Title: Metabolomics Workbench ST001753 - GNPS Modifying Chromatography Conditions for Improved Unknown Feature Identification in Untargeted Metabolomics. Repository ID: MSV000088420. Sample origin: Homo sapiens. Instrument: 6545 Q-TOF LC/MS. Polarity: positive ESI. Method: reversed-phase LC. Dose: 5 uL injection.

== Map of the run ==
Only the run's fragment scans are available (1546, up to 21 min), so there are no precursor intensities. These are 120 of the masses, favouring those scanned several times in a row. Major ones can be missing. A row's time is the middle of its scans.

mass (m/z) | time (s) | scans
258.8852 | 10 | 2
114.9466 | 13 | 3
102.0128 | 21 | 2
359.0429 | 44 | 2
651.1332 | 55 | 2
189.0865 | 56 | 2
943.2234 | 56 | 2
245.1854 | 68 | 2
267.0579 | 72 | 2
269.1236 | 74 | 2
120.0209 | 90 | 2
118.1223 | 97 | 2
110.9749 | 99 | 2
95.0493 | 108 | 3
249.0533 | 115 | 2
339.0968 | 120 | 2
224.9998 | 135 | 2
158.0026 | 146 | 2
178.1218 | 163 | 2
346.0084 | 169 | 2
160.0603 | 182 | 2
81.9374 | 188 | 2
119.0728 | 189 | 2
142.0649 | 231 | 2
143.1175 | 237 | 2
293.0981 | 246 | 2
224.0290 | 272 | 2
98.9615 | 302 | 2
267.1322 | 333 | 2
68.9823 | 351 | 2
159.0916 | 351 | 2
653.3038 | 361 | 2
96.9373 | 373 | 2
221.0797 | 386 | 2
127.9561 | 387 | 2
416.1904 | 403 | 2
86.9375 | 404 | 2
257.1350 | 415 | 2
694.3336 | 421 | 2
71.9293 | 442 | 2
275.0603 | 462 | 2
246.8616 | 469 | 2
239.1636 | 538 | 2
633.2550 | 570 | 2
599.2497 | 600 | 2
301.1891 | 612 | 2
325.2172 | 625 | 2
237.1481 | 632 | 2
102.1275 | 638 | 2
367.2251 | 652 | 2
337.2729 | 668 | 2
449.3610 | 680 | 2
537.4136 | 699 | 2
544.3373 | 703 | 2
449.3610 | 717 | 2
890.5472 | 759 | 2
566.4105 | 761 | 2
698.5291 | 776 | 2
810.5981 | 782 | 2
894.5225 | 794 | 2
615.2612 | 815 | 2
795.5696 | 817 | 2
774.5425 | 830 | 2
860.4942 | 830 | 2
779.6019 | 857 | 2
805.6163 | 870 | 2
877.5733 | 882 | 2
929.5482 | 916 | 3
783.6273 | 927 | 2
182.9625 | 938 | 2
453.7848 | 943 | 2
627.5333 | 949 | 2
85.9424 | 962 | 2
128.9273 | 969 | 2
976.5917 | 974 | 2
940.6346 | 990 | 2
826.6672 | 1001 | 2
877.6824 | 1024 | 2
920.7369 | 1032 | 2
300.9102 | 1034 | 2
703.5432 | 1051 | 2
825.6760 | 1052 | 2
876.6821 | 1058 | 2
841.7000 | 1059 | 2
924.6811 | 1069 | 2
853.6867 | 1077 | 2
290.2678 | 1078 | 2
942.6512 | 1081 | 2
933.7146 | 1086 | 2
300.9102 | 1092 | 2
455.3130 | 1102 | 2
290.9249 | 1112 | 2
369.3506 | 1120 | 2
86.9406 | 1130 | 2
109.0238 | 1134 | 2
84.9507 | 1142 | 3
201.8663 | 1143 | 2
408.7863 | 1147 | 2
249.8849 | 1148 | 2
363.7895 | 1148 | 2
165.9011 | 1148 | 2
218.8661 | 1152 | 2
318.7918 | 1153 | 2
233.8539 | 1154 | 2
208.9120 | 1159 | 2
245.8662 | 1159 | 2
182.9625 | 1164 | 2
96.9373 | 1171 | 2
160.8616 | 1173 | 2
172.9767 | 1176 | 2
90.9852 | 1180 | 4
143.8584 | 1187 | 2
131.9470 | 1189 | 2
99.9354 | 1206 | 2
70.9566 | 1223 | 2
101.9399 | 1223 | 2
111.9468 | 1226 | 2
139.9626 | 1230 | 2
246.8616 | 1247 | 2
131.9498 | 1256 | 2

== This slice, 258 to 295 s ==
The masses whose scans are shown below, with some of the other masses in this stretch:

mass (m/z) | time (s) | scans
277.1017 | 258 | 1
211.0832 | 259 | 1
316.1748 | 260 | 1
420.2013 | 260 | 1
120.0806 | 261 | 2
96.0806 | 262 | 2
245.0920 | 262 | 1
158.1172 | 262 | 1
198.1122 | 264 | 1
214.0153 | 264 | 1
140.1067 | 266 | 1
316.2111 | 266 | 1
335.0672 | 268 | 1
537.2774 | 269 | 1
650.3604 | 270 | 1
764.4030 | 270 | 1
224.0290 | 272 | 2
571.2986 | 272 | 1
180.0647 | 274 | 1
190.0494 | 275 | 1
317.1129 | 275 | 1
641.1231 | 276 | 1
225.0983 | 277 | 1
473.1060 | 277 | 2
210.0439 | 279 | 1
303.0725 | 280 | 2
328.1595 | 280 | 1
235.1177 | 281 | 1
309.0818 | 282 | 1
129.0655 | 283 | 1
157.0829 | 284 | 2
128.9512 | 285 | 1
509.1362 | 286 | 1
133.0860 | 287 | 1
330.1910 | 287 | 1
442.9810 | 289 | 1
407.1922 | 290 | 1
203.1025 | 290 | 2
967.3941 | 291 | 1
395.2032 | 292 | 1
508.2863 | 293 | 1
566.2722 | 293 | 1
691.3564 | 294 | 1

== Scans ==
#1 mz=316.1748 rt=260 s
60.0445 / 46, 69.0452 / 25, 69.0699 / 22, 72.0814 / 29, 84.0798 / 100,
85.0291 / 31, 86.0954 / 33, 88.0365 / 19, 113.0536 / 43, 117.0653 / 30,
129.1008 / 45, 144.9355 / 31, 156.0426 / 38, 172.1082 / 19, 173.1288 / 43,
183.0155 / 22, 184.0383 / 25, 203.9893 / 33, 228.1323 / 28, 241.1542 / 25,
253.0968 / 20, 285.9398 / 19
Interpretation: Small ions: 86.0954 C5H12N+, 85.0291 C4H5O2+, 84.0798 C5H10N+, 72.0814 C4H10N+, 69.0699 C5H9+, 69.0452 C3H5N2+, 60.0445 C2H6NO+.

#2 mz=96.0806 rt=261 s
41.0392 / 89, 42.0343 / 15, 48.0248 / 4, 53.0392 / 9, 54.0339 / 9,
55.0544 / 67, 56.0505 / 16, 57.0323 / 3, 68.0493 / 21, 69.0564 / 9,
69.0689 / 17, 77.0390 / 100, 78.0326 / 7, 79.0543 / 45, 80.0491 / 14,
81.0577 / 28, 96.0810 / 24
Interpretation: The ion is C6H10N+. (p = 0.99).
Fragment ions:
  m/z 41.0392 C3H5+ (loss of C3H5N)
  m/z 42.0343 C2H4N+ (loss of C4H6)
  m/z 53.0392 C4H5+ (loss of C2H5N)
  m/z 54.0339 C3H4N+ (loss of C3H6)
  m/z 55.0544 C4H7+ (loss of C2H3N)
  m/z 68.0493 C4H6N+ (loss of C2H4)
  m/z 69.0689 C5H9+ (loss of HCN)
  m/z 79.0543 C6H7+ (loss of NH3)
  m/z 80.0491 C5H6N+ (loss of CH4)
  m/z 96.0810 C6H10N+ (precursor)

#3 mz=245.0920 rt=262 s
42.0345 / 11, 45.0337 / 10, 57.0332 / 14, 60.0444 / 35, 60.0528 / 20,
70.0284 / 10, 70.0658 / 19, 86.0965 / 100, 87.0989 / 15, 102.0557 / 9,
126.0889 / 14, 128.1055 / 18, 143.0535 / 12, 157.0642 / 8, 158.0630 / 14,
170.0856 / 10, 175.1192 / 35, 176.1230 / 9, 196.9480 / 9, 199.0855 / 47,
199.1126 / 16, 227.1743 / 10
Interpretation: Precursor loses CH2O2 to 199.0855. Small ions: 70.0658 C4H8N+, 70.0284 C3H4NO+, 60.0444 C2H6NO+, 57.0332 C3H5O+, 45.0337 C2H5O+, 42.0345 C2H4N+.

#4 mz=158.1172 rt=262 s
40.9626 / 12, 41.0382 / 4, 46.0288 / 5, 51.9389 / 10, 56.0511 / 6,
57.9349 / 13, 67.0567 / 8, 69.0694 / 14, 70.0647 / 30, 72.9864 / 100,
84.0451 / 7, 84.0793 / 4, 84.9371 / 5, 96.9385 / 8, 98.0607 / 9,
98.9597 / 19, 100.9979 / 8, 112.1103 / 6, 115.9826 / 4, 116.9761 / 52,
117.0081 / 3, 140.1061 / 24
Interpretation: Tentative composition C8H16NO2+. Much of the strong signal is not assigned to this ion.

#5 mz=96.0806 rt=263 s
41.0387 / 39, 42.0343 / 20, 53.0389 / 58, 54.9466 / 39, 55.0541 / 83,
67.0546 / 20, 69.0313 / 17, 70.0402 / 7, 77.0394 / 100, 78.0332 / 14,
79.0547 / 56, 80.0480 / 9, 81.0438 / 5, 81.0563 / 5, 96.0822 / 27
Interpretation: The ion is C6H10N+. (p = 0.99).
Fragment ions:
  m/z 41.0387 C3H5+ (loss of C3H5N)
  m/z 42.0343 C2H4N+ (loss of C4H6)
  m/z 53.0389 C4H5+ (loss of C2H5N)
  m/z 55.0541 C4H7+ (loss of C2H3N)
  m/z 67.0546 C5H7+ (loss of CH3N)
  m/z 79.0547 C6H7+ (loss of NH3)
  m/z 80.0480 C5H6N+ (loss of CH4)

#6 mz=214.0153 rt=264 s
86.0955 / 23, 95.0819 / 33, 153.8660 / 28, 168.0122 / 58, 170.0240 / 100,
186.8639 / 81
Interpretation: Precursor loses CO2 to 170.0240.

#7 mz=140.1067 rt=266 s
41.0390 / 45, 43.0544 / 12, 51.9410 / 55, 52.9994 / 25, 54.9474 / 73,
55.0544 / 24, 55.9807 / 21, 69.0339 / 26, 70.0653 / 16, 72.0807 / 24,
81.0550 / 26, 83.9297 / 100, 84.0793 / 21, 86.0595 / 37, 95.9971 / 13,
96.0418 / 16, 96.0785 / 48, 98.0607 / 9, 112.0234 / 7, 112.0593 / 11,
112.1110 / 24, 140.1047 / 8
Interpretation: C8H14NO+; most likely C8H13NO as [M+H]+. No structure assigned. Much of the strong signal is not assigned to this ion.

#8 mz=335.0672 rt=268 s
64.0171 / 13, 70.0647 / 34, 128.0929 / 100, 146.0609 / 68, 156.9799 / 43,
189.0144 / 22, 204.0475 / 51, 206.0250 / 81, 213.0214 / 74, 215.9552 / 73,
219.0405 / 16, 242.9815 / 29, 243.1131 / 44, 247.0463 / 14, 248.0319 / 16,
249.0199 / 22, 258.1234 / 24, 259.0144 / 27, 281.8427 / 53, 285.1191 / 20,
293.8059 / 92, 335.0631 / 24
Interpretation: Precursor loses C5H7NO3 to 206.0250. Small ions: 70.0647 C4H8N+.

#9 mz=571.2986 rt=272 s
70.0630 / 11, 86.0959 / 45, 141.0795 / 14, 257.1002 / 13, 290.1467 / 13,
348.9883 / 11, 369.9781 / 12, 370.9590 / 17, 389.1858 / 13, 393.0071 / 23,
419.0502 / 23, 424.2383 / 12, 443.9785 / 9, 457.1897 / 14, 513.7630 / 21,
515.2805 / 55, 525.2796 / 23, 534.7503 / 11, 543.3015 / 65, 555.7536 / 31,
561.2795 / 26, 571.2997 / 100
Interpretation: Precursor loses CO to 543.3015. Small ions: 86.0959 C5H12N+.

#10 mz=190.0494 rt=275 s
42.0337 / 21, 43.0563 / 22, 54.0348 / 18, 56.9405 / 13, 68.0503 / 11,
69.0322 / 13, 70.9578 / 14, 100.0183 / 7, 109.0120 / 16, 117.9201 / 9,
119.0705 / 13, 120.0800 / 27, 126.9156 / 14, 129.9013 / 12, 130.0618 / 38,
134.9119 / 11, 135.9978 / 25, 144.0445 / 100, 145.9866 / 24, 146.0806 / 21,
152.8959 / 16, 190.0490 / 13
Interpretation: C10H8NO3+; most likely C10H7NO3 as [M+H]+. No structure assigned. Much of the strong signal is not assigned to this ion.

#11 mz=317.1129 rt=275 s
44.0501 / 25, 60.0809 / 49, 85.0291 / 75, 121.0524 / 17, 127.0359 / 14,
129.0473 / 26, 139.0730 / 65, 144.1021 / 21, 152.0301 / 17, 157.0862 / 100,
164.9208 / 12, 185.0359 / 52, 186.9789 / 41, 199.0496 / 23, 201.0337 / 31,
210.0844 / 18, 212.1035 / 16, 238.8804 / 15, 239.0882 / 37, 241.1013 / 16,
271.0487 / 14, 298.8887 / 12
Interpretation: Small ions: 144.1021 C7H14NO2+, 85.0291 C4H5O2+, 60.0809 C3H10N+, 44.0501 C2H6N+.

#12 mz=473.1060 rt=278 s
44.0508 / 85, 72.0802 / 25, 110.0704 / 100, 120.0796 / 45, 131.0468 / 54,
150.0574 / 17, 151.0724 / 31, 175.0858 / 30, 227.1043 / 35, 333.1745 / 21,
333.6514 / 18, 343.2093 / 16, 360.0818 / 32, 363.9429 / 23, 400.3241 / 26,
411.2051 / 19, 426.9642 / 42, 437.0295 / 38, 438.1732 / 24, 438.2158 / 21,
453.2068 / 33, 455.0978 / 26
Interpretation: Small ions: 120.0796 C8H10N+, 72.0802 C4H10N+.

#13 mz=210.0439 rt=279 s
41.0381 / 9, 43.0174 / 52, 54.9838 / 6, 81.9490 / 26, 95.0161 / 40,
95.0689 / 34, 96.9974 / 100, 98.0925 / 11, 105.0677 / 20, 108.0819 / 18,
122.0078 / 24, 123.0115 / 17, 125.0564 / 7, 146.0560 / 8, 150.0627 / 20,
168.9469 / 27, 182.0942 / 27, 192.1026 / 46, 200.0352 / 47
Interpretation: Small ions: 43.0174 C2H3O+, 41.0381 C3H5+.

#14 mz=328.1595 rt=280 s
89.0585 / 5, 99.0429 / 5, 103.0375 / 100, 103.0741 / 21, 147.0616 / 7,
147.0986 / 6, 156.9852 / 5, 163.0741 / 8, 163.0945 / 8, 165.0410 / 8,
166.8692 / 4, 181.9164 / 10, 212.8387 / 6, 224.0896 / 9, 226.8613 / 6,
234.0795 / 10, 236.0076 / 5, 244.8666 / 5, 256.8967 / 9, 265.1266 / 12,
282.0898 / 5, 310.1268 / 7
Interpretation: Small ions: 103.0375 C4H7O3+. Candidate ion formulas, none certain: C12H26NO9+ 0.23.

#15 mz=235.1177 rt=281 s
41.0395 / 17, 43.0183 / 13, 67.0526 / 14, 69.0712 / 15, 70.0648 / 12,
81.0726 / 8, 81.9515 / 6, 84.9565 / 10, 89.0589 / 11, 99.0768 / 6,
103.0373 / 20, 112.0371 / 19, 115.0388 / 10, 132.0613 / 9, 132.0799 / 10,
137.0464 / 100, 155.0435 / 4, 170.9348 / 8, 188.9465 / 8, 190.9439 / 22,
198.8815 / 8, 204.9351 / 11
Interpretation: Precursor loses C6H10O4 to 89.0589. Small ions: 132.0799 C9H10N+, 115.0388 C5H7O3+, 103.0373 C4H7O3+, 89.0589 C4H9O2+, 70.0648 C4H8N+, 43.0183 C2H3O+, 41.0395 C3H5+.

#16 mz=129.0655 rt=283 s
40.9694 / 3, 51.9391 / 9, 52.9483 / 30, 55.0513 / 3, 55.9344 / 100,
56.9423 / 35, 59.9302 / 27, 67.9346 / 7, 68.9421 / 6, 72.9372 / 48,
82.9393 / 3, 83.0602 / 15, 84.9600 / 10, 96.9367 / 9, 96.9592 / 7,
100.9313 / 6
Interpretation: Tentative composition C5H9N2O2+. Much of the strong signal is not assigned to this ion.

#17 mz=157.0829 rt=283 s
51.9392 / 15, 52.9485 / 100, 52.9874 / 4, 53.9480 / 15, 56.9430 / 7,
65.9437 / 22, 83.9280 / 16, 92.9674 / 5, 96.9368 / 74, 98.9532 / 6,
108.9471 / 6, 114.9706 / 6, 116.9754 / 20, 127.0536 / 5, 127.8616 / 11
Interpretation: Likely inorganic or metal-containing ion. (p = 0.80)

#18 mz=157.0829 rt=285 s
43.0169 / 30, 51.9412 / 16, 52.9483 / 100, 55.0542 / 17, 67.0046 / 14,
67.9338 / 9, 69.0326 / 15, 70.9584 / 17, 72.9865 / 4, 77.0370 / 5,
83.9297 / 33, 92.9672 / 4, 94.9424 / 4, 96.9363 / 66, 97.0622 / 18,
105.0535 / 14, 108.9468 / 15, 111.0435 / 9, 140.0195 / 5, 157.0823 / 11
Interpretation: Likely inorganic or metal-containing ion. (p = 0.80)

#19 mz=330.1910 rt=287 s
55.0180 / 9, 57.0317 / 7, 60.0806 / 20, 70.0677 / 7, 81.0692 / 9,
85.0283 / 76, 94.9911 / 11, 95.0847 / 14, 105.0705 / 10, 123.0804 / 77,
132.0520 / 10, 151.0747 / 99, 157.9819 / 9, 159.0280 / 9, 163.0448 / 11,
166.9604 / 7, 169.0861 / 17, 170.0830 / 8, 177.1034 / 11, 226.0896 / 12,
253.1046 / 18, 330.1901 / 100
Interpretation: Lipid: CAR 9:2;O2 (C16H27NO6, [M+H]+).
Fragment ions:
  m/z 55.0180 C3H3O+
  m/z 60.0806 C3H10N+
  m/z 81.0692 C6H9+
  m/z 85.0283 C4H5O2+
  m/z 95.0847 C7H11+
  m/z 123.0804 C8H11O+
  m/z 151.0747 C9H11O2+
  m/z 159.0280 C6H7O5+
  m/z 169.0861 C9H13O3+
  m/z 253.1046 C13H17O5+
  m/z 330.1901 C16H28NO6+ (precursor)

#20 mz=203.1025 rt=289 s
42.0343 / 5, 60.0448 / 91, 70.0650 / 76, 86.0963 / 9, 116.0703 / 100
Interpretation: Likely Ser-Pro, NC(CO)C(=O)N1CCCC1C(=O)O or a close isomer (C8H14N2O4, [M+H]+). (p = 0.71).
Fragment ions:
  m/z 42.0343 C2H4N+
  m/z 60.0448 C2H6NO+
  m/z 70.0650 C4H8N+
  m/z 86.0963 C5H12N+
  m/z 116.0703 C5H10NO2+ (loss of C3H5NO2)

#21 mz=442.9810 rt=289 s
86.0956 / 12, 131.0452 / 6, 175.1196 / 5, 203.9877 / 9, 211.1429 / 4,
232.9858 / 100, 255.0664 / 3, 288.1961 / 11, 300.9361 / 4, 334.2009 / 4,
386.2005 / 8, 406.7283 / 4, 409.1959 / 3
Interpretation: Small ions: 86.0956 C5H12N+. Candidate ion formulas, none certain: C10H13N4O10P2S+ 0.16.

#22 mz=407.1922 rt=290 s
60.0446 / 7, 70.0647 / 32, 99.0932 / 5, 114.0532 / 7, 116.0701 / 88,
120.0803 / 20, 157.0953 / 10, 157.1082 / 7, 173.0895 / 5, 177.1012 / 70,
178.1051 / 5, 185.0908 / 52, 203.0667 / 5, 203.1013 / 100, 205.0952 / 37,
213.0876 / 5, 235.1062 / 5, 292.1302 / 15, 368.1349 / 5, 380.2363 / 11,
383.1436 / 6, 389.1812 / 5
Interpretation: Small ions: 120.0803 C8H10N+, 116.0701 C5H10NO2+, 70.0647 C4H8N+, 60.0446 C2H6NO+. Candidate ion formulas, none certain: C19H27N4O6+ 0.41.

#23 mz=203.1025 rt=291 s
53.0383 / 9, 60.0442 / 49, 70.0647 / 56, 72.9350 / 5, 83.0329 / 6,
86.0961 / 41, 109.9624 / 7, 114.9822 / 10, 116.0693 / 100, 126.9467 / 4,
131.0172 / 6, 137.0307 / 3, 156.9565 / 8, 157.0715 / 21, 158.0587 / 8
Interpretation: Tentatively Ser-Pro, NC(CO)C(=O)N1CCCC1C(=O)O or a related isomer (C8H14N2O4, [M+H]+). (p = 0.67).
Fragment ions:
  m/z 53.0383 C4H5+
  m/z 60.0442 C2H6NO+
  m/z 70.0647 C4H8N+
  m/z 86.0961 C5H12N+
  m/z 116.0693 C5H10NO2+ (loss of C3H5NO2)

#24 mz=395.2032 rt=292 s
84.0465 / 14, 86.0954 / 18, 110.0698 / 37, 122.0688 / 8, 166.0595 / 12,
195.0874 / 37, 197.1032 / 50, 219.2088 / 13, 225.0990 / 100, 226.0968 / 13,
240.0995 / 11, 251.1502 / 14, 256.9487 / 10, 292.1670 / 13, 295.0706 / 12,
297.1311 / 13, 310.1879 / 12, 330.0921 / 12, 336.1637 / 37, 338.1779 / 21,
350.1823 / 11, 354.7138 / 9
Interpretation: C17H27N6O5+; most likely C17H26N6O5 as [M+H]+. No structure assigned. (p = 0.70).
Fragment ions:
  m/z 86.0954 C5H12N+
  m/z 110.0698 C5H8N3+
  m/z 166.0595 C7H8N3O2+
  m/z 195.0874 C8H11N4O2+
  m/z 197.1032 C8H13N4O2+
  m/z 225.0990 C11H15NO4+•
  m/z 336.1637 C15H22N5O4+ (loss of C2H5NO)
  m/z 338.1779 C15H24N5O4+ (loss of C2H3NO)
  m/z 350.1823 C16H24N5O4+ (loss of CH3NO)

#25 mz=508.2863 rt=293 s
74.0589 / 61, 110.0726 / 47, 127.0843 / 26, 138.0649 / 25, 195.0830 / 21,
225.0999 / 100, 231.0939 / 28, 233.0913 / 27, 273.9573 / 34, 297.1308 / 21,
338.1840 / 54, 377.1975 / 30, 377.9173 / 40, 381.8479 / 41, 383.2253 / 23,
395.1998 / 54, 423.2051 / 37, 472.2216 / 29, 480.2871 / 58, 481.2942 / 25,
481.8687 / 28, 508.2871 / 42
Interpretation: Precursor loses CO to 480.2871. Small ions: 138.0649 C6H8N3O+, 74.0589 C3H8NO+.

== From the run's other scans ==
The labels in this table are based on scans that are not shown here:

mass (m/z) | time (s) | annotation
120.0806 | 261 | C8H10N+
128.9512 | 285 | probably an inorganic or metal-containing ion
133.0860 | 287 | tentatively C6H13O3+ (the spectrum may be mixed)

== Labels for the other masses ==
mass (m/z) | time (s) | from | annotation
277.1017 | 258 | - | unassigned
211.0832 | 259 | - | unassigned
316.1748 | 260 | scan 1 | unassigned
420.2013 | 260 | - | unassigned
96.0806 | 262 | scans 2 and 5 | C6H10N+
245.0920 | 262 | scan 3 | unassigned
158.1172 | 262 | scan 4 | tentatively C8H16NO2+ (the spectrum may be mixed)
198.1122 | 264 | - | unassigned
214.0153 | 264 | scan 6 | unassigned
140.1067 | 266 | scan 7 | probably C8H13NO [M+H]+ (the spectrum may be mixed)
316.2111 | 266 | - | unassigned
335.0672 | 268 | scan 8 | unassigned
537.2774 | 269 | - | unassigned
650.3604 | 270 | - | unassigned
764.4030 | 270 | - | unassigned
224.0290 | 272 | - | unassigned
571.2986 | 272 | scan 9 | unassigned
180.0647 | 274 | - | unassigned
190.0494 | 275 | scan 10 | probably C10H7NO3 [M+H]+ (the spectrum may be mixed)
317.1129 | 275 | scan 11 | unassigned
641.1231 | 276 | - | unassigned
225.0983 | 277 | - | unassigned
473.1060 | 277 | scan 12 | unassigned
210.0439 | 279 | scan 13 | unassigned
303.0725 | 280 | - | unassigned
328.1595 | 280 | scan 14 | unassigned
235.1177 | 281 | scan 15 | unassigned
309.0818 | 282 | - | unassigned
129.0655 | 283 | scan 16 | tentatively C5H9N2O2+ (the spectrum may be mixed)
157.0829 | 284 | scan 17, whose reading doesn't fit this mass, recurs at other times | unassigned (perhaps background, or a peak's tail)
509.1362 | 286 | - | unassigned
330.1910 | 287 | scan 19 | CAR 9:2;O2, C16H27NO6 [M+H]+
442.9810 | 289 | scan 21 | unassigned
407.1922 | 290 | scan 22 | unassigned
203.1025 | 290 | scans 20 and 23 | likely Ser-Pro or an isomer, C8H14N2O4 [M+H]+
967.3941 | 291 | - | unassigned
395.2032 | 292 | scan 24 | probably C17H26N6O5 [M+H]+
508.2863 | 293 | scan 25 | unassigned
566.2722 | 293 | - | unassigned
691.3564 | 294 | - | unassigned